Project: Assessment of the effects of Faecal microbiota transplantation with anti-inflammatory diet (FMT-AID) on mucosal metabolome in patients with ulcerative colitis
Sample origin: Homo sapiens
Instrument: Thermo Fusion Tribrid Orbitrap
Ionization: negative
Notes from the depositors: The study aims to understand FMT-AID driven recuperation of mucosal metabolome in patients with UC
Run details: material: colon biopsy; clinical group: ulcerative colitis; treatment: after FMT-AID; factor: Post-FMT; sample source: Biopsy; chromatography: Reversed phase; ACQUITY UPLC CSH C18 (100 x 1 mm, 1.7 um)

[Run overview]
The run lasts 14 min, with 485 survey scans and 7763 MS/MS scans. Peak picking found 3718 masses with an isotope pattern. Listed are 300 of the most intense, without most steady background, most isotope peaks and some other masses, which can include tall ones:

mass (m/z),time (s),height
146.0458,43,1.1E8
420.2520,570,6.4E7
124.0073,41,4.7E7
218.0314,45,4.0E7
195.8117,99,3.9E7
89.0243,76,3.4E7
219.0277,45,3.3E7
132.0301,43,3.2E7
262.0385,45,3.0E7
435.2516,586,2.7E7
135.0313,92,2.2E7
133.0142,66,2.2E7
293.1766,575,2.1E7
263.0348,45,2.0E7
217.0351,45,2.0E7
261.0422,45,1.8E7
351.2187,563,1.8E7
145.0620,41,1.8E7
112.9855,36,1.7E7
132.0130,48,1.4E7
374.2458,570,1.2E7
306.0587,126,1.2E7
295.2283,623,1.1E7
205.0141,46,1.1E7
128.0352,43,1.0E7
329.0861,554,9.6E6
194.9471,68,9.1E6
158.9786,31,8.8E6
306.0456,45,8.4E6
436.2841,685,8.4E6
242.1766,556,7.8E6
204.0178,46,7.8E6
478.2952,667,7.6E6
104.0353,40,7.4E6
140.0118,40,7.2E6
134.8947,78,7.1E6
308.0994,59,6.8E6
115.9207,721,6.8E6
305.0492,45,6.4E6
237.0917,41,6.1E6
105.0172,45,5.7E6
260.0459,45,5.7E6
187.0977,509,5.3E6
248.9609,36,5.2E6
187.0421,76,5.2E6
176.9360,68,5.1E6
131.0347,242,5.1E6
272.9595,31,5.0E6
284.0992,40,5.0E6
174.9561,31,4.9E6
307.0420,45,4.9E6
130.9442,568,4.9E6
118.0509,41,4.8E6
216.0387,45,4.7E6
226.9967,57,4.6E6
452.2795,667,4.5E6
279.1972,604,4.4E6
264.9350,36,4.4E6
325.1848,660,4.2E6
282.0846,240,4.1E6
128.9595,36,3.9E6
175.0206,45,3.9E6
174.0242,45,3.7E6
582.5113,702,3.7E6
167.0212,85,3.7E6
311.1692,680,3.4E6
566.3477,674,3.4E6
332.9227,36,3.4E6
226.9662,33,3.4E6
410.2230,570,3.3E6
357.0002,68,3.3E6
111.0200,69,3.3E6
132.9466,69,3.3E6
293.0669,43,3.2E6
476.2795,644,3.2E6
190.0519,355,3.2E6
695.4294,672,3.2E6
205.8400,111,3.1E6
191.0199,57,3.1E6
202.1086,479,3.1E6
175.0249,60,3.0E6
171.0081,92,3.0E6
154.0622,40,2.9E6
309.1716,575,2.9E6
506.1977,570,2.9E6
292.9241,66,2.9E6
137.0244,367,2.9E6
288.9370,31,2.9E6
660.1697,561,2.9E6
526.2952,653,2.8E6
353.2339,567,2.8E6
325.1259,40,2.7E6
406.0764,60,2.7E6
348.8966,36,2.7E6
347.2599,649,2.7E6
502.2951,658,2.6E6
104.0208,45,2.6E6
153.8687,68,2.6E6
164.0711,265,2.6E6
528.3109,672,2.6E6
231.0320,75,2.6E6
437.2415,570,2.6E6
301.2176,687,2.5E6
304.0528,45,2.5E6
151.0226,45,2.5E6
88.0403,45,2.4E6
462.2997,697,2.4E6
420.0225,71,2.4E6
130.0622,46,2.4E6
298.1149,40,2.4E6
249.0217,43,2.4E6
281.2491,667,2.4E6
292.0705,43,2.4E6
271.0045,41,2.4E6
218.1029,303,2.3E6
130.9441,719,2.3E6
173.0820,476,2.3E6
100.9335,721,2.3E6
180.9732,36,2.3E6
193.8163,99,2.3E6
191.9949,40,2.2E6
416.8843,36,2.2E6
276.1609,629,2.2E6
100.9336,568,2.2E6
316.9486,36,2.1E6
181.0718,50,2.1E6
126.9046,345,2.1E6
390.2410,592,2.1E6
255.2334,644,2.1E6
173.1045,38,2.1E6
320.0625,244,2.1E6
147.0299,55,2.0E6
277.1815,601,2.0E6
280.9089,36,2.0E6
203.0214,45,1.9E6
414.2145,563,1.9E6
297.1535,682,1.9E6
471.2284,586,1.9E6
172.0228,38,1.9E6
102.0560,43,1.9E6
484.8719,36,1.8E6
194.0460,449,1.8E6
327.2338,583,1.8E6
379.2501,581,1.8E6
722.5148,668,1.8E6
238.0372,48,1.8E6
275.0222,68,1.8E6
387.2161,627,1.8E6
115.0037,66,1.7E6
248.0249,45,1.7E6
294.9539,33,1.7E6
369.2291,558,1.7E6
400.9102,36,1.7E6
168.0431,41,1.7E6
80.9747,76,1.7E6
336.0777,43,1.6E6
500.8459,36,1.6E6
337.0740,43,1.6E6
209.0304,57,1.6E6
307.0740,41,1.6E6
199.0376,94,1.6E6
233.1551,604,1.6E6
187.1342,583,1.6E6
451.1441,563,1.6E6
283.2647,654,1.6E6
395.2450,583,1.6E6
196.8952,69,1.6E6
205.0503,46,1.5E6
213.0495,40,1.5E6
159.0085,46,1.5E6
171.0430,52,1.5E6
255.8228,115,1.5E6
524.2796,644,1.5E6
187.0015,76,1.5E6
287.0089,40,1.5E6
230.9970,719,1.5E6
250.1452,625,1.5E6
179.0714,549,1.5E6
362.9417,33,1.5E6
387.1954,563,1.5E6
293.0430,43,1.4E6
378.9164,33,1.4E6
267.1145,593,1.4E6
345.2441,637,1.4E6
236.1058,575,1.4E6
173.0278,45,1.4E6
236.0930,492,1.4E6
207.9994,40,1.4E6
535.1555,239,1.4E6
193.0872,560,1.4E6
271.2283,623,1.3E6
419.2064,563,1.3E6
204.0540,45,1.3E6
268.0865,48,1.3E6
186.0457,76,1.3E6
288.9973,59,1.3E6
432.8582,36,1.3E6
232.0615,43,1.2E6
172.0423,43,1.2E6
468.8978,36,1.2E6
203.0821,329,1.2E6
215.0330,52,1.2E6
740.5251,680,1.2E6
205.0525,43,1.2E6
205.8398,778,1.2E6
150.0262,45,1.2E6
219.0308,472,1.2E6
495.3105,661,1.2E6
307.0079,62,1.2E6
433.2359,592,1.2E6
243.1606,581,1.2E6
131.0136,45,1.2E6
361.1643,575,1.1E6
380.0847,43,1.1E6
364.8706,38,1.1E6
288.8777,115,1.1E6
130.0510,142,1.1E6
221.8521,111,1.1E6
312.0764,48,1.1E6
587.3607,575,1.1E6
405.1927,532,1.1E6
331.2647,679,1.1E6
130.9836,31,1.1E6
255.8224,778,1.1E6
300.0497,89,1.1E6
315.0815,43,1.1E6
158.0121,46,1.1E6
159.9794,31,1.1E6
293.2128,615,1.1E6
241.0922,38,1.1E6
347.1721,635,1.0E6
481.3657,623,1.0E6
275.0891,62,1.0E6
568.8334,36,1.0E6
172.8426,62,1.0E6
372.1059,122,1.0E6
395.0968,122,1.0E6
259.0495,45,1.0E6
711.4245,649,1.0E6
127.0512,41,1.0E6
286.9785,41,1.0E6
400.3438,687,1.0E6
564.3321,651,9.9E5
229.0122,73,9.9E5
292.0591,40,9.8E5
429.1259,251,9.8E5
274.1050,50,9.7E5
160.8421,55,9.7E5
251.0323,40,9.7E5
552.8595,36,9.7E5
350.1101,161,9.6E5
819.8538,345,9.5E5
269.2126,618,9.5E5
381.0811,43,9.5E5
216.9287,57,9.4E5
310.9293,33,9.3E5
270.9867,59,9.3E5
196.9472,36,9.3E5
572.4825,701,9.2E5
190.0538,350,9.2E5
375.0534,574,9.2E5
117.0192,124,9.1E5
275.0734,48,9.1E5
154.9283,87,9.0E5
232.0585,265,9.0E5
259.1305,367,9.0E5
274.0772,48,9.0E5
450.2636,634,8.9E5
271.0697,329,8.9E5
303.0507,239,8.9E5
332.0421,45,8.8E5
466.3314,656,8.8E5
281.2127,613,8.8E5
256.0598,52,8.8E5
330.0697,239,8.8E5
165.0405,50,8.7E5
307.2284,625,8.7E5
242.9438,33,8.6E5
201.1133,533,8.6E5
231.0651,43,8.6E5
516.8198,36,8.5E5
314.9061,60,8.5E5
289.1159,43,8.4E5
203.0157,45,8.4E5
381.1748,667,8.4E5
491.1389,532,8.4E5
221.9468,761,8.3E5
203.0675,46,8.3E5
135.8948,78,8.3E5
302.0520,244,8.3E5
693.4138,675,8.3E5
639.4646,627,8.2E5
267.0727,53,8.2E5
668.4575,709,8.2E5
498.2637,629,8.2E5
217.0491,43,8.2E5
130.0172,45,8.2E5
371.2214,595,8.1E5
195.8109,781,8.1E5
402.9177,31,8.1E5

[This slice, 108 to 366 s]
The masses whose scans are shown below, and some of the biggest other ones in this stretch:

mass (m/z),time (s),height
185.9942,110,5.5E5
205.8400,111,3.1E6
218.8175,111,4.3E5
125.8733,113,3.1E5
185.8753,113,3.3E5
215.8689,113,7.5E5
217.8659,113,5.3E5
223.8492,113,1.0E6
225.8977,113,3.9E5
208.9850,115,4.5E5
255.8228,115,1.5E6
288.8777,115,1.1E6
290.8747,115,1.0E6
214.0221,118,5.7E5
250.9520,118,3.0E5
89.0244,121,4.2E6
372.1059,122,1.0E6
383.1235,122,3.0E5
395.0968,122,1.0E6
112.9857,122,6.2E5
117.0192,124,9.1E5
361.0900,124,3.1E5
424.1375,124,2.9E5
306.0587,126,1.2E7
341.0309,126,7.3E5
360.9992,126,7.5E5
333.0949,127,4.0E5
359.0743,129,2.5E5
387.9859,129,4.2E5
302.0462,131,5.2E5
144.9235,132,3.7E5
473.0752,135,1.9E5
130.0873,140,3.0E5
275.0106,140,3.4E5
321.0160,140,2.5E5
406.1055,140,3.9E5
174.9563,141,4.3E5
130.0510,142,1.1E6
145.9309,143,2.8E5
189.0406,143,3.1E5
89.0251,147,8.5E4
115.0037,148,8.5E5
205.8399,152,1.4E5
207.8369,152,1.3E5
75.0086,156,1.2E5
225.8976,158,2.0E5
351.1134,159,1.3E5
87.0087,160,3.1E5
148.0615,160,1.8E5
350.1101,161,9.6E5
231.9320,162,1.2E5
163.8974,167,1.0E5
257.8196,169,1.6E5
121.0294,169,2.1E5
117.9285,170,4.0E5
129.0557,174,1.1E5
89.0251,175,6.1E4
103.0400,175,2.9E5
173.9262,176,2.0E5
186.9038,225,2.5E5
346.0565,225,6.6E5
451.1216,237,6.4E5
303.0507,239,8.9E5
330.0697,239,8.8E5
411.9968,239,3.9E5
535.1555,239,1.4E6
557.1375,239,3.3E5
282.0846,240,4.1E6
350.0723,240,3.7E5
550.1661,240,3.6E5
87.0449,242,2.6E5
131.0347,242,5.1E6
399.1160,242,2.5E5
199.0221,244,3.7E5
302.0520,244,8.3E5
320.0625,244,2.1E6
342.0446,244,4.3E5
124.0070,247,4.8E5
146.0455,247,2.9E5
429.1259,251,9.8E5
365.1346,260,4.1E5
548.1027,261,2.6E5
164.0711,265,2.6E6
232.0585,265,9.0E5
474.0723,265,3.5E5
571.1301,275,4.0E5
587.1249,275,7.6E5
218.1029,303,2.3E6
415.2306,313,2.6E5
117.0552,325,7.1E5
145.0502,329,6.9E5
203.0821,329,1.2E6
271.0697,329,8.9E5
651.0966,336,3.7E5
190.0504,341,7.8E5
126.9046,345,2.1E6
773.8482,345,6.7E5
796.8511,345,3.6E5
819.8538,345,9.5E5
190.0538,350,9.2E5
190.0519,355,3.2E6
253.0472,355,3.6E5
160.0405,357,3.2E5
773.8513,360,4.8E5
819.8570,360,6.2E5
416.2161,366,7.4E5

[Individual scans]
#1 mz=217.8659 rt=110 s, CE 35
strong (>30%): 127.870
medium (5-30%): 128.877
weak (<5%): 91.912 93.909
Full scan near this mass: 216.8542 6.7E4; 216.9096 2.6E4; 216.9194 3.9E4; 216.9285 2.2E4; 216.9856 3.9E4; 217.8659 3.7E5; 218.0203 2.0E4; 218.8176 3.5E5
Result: Likely inorganic or metal-containing ion. Confidence 0.80.

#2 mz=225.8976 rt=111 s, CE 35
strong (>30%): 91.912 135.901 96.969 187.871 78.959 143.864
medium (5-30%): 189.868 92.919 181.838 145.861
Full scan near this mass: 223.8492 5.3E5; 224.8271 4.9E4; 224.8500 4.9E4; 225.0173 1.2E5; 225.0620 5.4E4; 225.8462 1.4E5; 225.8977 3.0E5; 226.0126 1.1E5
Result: Likely inorganic or metal-containing ion. Confidence 0.80.

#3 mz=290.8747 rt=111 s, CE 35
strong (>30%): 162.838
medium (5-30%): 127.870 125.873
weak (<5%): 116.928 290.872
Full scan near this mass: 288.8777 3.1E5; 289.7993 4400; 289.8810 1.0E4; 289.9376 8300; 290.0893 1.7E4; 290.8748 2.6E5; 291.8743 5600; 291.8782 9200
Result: Likely inorganic or metal-containing ion. Confidence 0.80.

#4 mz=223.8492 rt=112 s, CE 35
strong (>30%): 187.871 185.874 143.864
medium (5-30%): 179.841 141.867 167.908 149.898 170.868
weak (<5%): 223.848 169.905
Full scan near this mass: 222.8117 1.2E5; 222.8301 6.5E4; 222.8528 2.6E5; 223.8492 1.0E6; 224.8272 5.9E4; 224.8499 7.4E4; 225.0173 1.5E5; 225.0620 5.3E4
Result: Likely inorganic or metal-containing ion. Confidence 0.80.

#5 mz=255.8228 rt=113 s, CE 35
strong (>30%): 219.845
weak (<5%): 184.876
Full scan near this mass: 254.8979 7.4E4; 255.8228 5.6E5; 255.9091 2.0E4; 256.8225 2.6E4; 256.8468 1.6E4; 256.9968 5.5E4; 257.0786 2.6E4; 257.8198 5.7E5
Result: Likely inorganic or metal-containing ion. Confidence 0.80.

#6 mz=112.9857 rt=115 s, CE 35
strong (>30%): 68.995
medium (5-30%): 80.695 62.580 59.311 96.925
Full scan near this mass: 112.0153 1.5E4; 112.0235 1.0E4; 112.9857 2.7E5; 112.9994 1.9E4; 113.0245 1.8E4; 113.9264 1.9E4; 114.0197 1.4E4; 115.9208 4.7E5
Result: Likely Trifluoroacetic acid, O=C(O)C(F)(F)F (C2HF3O2, [M-H]-). This scan alone may not settle the call. Confidence 0.76.
Ranked candidates for C2HF3O2 [M-H]-:
- Trifluoroacetic acid, O=C(O)C(F)(F)F: 0.76
- something else: 0.24
Peak assignments:
- 68.995: CF3- (loss of CO2)

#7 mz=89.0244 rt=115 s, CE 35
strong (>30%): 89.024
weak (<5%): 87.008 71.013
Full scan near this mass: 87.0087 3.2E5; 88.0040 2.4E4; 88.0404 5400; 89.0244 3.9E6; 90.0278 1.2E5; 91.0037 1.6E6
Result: Ion C3H5O3-, likely [M-H]- of C3H6O3; structure open.

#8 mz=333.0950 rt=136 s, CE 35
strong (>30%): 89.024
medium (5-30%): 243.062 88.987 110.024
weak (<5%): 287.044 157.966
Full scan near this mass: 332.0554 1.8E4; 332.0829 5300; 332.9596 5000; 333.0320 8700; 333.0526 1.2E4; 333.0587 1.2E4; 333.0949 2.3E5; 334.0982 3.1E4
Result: Tentative composition C12H17N2O9-. Confidence 0.60.
Peak assignments:
- 243.062: C9H11N2O6- (loss of C3H6O3)
- 110.024: C5H4NO2-
- 89.024: C3H5O3-
- 88.987: C2HO4-

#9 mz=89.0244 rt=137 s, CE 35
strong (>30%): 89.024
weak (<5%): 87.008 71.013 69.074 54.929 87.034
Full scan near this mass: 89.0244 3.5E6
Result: The ion is C3H5O3-.

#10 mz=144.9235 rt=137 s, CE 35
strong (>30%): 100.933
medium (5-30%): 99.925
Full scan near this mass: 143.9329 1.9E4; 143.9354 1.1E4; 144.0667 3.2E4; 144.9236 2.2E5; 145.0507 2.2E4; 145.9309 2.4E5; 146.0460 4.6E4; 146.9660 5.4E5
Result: Likely inorganic or metal-containing ion. Confidence 0.80.

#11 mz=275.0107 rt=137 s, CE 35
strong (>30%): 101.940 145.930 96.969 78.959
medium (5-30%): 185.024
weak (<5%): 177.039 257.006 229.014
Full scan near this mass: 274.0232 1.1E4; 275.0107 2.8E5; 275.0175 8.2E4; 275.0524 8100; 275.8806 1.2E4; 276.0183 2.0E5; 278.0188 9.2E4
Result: Likely inorganic or metal-containing ion. Confidence 0.80.

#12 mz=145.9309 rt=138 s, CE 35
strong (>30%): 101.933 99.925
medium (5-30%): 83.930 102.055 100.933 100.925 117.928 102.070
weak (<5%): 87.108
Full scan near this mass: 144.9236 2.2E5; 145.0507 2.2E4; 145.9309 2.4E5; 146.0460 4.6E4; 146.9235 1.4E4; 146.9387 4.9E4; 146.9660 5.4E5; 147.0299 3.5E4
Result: Likely inorganic or metal-containing ion. Confidence 0.80.

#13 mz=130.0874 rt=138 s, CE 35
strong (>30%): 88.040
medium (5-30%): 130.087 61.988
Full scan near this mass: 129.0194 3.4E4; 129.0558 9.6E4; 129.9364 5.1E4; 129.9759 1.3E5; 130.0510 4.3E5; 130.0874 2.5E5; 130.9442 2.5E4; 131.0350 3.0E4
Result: The ion is C6H12NO2-. This scan alone may not settle the call. Confidence 0.91. The spectrum may be mixed.
Peak assignments:
- 130.087: C6H12NO2- (precursor)
- 88.040: C3H6NO2- (loss of C3H6)

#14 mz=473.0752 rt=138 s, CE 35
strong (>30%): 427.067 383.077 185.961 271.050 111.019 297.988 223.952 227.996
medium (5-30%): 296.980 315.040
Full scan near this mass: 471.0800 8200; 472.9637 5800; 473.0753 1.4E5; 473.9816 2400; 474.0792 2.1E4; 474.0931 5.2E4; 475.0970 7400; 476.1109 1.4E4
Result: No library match. No formula scored well. Losses from the precursor: CH2O2 to 427.067.

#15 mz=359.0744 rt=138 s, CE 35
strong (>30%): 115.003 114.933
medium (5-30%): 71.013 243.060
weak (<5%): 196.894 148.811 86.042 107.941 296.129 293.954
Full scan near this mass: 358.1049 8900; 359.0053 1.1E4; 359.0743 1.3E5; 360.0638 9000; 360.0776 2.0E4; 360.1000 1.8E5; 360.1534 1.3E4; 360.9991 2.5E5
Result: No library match. No formula scored well.

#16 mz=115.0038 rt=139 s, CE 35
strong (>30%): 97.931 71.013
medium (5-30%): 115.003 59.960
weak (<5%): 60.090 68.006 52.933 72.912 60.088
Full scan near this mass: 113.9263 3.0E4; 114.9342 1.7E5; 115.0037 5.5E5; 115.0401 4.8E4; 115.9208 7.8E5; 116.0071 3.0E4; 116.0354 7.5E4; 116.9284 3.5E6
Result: The ion is C4H3O4-. This scan alone may not settle the call.

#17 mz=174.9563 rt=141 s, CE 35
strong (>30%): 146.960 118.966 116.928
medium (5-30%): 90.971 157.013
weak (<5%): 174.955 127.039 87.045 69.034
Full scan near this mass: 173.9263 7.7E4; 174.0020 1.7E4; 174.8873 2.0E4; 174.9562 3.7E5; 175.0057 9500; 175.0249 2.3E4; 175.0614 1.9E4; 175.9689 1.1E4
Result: Likely calcium adduct ion: CaC3H3O6-. Confidence 0.89.

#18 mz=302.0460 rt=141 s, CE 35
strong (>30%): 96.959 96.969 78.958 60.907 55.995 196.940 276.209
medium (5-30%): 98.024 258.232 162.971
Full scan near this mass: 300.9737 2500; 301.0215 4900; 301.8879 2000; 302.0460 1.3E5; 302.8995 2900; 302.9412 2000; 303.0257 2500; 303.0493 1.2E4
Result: Likely inorganic or metal-containing ion. Confidence 0.65.

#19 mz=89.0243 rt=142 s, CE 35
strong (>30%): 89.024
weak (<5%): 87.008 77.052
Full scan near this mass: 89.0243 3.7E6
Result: The ion is C3H5O3-.

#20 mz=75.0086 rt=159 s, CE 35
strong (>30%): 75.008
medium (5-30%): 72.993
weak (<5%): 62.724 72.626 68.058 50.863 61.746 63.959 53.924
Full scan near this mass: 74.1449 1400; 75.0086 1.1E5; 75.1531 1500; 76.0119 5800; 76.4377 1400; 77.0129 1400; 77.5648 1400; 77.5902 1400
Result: Tentative composition C2H3O3-.

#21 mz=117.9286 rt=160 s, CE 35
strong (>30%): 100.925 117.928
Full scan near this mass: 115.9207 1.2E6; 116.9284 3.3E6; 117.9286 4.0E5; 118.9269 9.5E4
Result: Likely inorganic or metal-containing ion. This scan alone may not settle the call. Confidence 0.78.

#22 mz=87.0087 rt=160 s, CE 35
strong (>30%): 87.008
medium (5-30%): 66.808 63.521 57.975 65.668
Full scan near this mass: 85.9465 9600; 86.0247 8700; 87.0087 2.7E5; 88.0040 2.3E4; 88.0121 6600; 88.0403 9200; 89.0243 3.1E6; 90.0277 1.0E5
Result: Tentative composition C3H3O3-. Another ion of the same compound would help confirm this.

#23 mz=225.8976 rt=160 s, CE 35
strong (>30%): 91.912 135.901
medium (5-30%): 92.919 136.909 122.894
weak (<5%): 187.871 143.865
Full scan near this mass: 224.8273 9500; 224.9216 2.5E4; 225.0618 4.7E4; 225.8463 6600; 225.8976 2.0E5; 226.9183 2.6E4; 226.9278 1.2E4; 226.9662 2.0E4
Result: Likely inorganic or metal-containing ion. Confidence 0.80.

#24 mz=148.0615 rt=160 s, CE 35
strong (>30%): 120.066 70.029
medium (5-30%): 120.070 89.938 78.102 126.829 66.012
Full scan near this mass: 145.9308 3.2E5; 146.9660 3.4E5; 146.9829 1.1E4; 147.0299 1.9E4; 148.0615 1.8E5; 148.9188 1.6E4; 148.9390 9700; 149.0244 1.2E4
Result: Tentative composition C5H10NO4-. This scan alone may not settle the call. Confidence 0.89.
Peak assignments:
- 120.066: C4H10NO3- (loss of CO)
- 70.029: C3H4NO- (loss of C2H6O3)

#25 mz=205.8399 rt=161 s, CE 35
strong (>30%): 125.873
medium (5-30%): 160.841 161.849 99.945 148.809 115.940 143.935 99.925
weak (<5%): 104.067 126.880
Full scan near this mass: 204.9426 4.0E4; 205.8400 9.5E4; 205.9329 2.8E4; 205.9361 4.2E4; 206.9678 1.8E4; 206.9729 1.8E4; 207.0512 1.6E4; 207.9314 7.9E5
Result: Likely inorganic or metal-containing ion. Confidence 0.80.

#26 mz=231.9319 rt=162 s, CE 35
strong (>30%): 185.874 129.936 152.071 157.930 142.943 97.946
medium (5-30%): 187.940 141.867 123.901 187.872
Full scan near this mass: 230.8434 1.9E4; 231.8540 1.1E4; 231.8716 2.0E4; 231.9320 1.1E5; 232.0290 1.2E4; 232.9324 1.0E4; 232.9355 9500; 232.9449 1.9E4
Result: Likely inorganic or metal-containing ion. Confidence 0.80.

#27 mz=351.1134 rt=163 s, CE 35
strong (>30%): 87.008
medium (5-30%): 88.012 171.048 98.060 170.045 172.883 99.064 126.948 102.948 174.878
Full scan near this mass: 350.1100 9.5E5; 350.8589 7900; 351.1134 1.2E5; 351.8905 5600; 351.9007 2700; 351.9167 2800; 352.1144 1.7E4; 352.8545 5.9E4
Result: Ion C13H20NO10-, likely [M-H]- of C13H21NO10; structure open. Confidence 0.90. Class: Organooxygen compounds. The selected precursor is its M+1 isotope peak.

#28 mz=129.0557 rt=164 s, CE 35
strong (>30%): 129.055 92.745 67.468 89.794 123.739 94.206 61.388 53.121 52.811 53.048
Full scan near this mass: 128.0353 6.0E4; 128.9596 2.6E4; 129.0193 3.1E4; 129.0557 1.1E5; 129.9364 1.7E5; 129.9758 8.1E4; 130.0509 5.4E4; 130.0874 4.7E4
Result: Tentative composition C6H9O3-. This scan alone may not settle the call. Some main peaks are unassigned, so the spectrum may be mixed.

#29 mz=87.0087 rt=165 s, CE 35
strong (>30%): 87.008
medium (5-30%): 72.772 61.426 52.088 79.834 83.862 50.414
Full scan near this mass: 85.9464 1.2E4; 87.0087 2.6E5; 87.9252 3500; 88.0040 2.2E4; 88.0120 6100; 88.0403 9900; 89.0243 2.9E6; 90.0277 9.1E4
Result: Tentative composition C3H3O3-. Another ion of the same compound would help confirm this. Some main peaks are unassigned, so the spectrum may be mixed.

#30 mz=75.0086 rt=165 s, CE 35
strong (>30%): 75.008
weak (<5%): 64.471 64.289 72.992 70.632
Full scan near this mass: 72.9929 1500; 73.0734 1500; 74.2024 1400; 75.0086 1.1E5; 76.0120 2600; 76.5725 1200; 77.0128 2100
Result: The ion is C2H3O3-. This scan alone may not settle the call.

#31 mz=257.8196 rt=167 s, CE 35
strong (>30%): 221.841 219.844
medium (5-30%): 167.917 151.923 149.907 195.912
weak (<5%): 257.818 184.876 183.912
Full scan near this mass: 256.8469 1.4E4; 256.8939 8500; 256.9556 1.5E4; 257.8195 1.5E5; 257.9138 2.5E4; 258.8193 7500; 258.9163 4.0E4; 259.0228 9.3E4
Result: Likely inorganic or metal-containing ion. Confidence 0.80.

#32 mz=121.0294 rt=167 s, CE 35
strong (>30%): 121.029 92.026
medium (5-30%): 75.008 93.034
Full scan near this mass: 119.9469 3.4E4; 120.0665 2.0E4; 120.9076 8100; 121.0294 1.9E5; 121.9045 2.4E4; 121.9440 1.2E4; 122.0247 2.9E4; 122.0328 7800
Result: Tentatively 4-hydroxybenzaldehyde, O=Cc1ccc(O)cc1 or a related isomer (C7H6O2, [M-H]-). Confidence 0.64. Class: Organooxygen compounds.
Ranked candidates for C7H6O2 [M-H]-:
- 4-hydroxybenzaldehyde, O=Cc1ccc(O)cc1: 0.50
- 3-Hydroxybenzaldehyde, O=Cc1cccc(O)c1: 0.18
- 3-(hydroxymethylidene)cyclopenta-1,4-diene-1-carbaldehyde, O=CC1=CC(=CO)C=C1: 0.04
- something else: 0.28
Peak assignments:
- 121.029: C7H5O2- (precursor)
- 93.034: C6H5O- (loss of CO)
- 92.026: C6H4O-•

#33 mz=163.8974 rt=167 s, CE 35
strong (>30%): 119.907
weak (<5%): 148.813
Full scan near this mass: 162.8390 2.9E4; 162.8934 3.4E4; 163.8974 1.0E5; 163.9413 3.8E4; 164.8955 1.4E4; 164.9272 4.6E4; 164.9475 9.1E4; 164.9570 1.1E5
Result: Likely inorganic or metal-containing ion. Confidence 0.80.

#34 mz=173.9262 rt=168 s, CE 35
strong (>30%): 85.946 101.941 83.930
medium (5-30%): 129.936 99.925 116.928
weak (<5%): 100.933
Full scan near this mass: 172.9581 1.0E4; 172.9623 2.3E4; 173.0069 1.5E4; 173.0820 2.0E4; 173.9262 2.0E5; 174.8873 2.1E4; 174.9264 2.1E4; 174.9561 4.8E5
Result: Likely inorganic or metal-containing ion. Confidence 0.80.

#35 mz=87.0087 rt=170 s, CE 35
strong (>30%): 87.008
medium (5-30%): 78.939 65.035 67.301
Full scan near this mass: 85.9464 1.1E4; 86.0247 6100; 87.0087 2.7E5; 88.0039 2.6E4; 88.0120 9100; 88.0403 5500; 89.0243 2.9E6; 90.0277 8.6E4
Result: Tentative composition C3H3O3-. Another ion of the same compound would help confirm this.

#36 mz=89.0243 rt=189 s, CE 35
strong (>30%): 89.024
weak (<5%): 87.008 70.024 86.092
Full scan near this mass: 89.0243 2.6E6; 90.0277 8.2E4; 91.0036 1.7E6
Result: Ion C3H5O3-, likely [M-H]- of C3H6O3; structure open.

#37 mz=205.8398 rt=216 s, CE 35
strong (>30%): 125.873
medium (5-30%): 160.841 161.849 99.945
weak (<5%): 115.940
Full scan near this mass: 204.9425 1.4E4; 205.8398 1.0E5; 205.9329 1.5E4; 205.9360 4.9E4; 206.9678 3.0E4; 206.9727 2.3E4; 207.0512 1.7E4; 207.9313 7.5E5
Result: Likely inorganic or metal-containing ion. Confidence 0.80.

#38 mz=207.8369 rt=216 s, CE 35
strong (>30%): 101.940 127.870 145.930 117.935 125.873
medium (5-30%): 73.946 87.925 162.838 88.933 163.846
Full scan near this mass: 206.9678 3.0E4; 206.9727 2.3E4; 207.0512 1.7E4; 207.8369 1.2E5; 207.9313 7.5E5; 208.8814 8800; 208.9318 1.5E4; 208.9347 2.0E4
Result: Likely inorganic or metal-containing ion. Confidence 0.80. The spectrum may be mixed.

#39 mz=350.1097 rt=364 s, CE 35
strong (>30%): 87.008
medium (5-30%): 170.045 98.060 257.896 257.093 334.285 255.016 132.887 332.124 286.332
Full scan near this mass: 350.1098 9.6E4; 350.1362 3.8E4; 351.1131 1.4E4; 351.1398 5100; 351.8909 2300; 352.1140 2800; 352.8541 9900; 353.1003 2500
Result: Ion C13H20NO10-, likely [M-H]- of C13H21NO10; structure open. Confidence 0.93. Class: Organooxygen compounds.
Ranked candidates for C13H21NO10 [M-H]-:
- N-Acetyl-9-O-acetylneuraminic acid, CC(=O)NC1C(O)CC(O)(C(=O)O)OC1C(O)C(O)COC(C)=O: 0.47
- 7-O-Acetyl-N-acetylneuraminic acid, CC(=O)NC1C(O)CC(O)(C(=O)O)OC1C(OC(C)=O)C(O)CO: 0.10
- CC(=O)NC(C(O)CC(=O)C(=O)O)C(O)C(O)C(O)COC(C)=O: 0.05
- CC(=O)NC1C(O)CC(O)(C(=O)O)OC1C(O)C(CO)OC(C)=O: 0.04
- CC(=O)NC1C(OC(C)=O)CC(O)(C(=O)O)OC1C(O)C(O)CO: 0.03
- something else: 0.31
Peak assignments:
- 170.045: C7H8NO4- (loss of C6H12O6)
- 98.060: C5H8NO-
- 87.008: C3H3O3-

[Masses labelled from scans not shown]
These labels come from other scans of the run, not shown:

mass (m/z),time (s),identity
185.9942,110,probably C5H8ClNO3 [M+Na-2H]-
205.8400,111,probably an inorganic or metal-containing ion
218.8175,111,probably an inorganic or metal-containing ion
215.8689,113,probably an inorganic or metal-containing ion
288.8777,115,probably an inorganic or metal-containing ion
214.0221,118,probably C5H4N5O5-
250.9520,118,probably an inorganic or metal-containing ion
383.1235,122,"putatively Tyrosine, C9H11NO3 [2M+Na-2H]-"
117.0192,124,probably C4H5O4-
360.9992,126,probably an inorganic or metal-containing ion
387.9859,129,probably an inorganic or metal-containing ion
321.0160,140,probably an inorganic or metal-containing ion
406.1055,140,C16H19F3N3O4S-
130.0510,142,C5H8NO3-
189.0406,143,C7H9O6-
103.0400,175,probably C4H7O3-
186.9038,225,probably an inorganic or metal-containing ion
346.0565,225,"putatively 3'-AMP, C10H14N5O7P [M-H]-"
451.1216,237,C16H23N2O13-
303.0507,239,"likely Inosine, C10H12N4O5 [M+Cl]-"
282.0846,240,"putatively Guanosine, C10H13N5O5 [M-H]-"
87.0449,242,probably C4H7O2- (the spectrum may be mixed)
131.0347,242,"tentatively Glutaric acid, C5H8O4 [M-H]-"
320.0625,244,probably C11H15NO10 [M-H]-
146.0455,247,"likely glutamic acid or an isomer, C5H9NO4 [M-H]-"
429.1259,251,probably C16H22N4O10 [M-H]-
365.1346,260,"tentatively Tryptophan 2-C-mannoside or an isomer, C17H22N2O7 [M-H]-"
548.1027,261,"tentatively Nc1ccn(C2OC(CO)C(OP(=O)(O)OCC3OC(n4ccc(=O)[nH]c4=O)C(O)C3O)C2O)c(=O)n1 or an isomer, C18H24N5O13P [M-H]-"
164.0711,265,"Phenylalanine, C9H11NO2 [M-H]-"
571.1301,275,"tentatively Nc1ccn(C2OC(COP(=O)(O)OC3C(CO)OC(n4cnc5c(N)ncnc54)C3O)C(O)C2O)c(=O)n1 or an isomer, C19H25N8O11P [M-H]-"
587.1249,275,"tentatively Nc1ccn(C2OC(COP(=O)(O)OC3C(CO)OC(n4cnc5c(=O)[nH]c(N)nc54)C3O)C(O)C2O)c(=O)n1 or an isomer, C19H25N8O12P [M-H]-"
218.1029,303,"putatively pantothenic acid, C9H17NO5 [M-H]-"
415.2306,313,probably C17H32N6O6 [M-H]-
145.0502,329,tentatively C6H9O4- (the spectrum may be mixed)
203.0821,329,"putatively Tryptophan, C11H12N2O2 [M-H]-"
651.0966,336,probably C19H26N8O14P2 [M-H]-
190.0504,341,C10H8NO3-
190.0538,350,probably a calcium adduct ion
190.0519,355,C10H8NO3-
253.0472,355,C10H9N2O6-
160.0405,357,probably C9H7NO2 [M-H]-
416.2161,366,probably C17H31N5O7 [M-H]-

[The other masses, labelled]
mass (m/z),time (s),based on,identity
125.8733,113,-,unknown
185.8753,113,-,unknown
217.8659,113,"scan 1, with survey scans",probably an isotope peak of 215.8689
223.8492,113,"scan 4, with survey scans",probably an isotope peak of 221.8521
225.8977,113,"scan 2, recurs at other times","probably an inorganic or metal-containing ion (perhaps background, or a peak's tail)"
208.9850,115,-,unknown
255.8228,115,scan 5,probably an inorganic or metal-containing ion
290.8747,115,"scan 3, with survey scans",probably an isotope peak of 288.8777
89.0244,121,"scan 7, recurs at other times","probably C3H6O3 [M-H]- (perhaps background, or a peak's tail)"
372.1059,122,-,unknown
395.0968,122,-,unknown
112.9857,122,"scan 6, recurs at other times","likely Trifluoroacetic acid, C2HF3O2 [M-H]-, usually a lab contaminant (perhaps background, or a peak's tail)"
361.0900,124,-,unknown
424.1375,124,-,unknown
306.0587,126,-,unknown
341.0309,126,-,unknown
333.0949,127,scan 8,tentatively C12H17N2O9-
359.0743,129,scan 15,unknown
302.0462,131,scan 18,probably an inorganic or metal-containing ion
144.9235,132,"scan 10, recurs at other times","probably an inorganic or metal-containing ion (perhaps background, or a peak's tail)"
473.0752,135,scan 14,unknown
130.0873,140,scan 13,probably C6H12NO2- (the spectrum may be mixed)
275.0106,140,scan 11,probably an inorganic or metal-containing ion
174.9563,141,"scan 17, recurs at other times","probably a calcium adduct ion (perhaps background, or a peak's tail)"
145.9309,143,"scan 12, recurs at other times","probably an inorganic or metal-containing ion (perhaps background, or a peak's tail)"
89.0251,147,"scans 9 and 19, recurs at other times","probably C3H5O3- (perhaps background, or a peak's tail)"
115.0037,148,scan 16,probably C4H3O4-
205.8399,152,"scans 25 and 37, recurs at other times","probably an inorganic or metal-containing ion (perhaps background, or a peak's tail)"
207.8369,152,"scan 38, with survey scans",probably an isotope peak of 205.8399
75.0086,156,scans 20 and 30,tentatively C2H3O3-
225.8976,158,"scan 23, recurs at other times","probably an inorganic or metal-containing ion (perhaps background, or a peak's tail)"
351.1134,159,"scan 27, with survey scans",probably an isotope peak of 350.1101
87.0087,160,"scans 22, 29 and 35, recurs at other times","tentatively C3H3O3- (perhaps background, or a peak's tail)"
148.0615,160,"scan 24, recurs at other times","tentatively C5H10NO4- (perhaps background, or a peak's tail)"
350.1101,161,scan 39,probably C13H21NO10 [M-H]-
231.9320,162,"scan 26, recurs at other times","probably an inorganic or metal-containing ion (perhaps background, or a peak's tail)"
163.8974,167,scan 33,probably an inorganic or metal-containing ion
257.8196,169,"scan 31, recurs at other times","probably an inorganic or metal-containing ion (perhaps background, or a peak's tail)"
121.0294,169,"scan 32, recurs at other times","tentatively 4-hydroxybenzaldehyde or an isomer, C7H6O2 [M-H]- (perhaps background, or a peak's tail)"
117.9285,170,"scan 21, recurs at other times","probably an inorganic or metal-containing ion (perhaps background, or a peak's tail)"
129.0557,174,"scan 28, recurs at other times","tentatively C6H9O3- (the spectrum may be mixed) (perhaps background, or a peak's tail)"
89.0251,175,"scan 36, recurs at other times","probably C3H6O3 [M-H]- (perhaps background, or a peak's tail)"
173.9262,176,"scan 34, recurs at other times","probably an inorganic or metal-containing ion (perhaps background, or a peak's tail)"
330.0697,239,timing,probably [M+NO3]- of the molecule that gives 303.0507 (likely Inosine)
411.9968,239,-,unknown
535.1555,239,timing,probably [2M-H]- of the molecule that gives 303.0507 (likely Inosine)
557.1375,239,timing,probably [2M+Na-2H]- of the molecule that gives 303.0507 (likely Inosine)
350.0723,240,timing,probably [M-H+HCOONa]- of the molecule that gives 282.0846 (putatively Guanosine)
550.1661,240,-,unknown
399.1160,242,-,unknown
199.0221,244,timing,probably [M-H+HCOONa]- of the molecule that gives 131.0347 (tentatively Glutaric acid)
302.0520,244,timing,probably [M-H-H2O]- of the molecule that gives 320.0625 (C11H15NO10)
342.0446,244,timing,probably [M+Na-2H]- of the molecule that gives 320.0625 (C11H15NO10)
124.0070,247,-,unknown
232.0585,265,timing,probably [M-H+HCOONa]- of the molecule that gives 164.0711 (Phenylalanine)
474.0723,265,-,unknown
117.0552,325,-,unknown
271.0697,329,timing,probably [M-H+HCOONa]- of the molecule that gives 203.0821 (putatively Tryptophan)
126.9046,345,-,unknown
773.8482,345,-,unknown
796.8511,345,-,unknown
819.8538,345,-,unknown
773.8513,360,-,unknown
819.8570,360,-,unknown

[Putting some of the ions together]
- At 239 s, 4 masses probably come from one molecule, likely Inosine (C10H12N4O5): 303.0507 [M+Cl]-, 330.0697 [M+NO3]-, 535.1555 [2M-H]- and 557.1375 [2M+Na-2H]-.
- At 240 s, 2 masses probably come from one molecule, putatively Guanosine (C10H13N5O5): 282.0846 [M-H]- and 350.0723 [M-H+HCOONa]-.
- At 242 s, 2 masses probably come from one molecule, tentatively Glutaric acid (C5H8O4): 131.0347 [M-H]- and 199.0221 [M-H+HCOONa]-.
- At 244 s, 3 masses probably come from one molecule, C11H15NO10: 320.0625 [M-H]-, 342.0446 [M+Na-2H]- and 302.0520 [M-H-H2O]-.
- At 265 s, 2 masses probably come from one molecule, Phenylalanine (C9H11NO2): 164.0711 [M-H]- and 232.0585 [M-H+HCOONa]-.
- At 329 s, 2 masses probably come from one molecule, putatively Tryptophan (C11H12N2O2): 203.0821 [M-H]- and 271.0697 [M-H+HCOONa]-.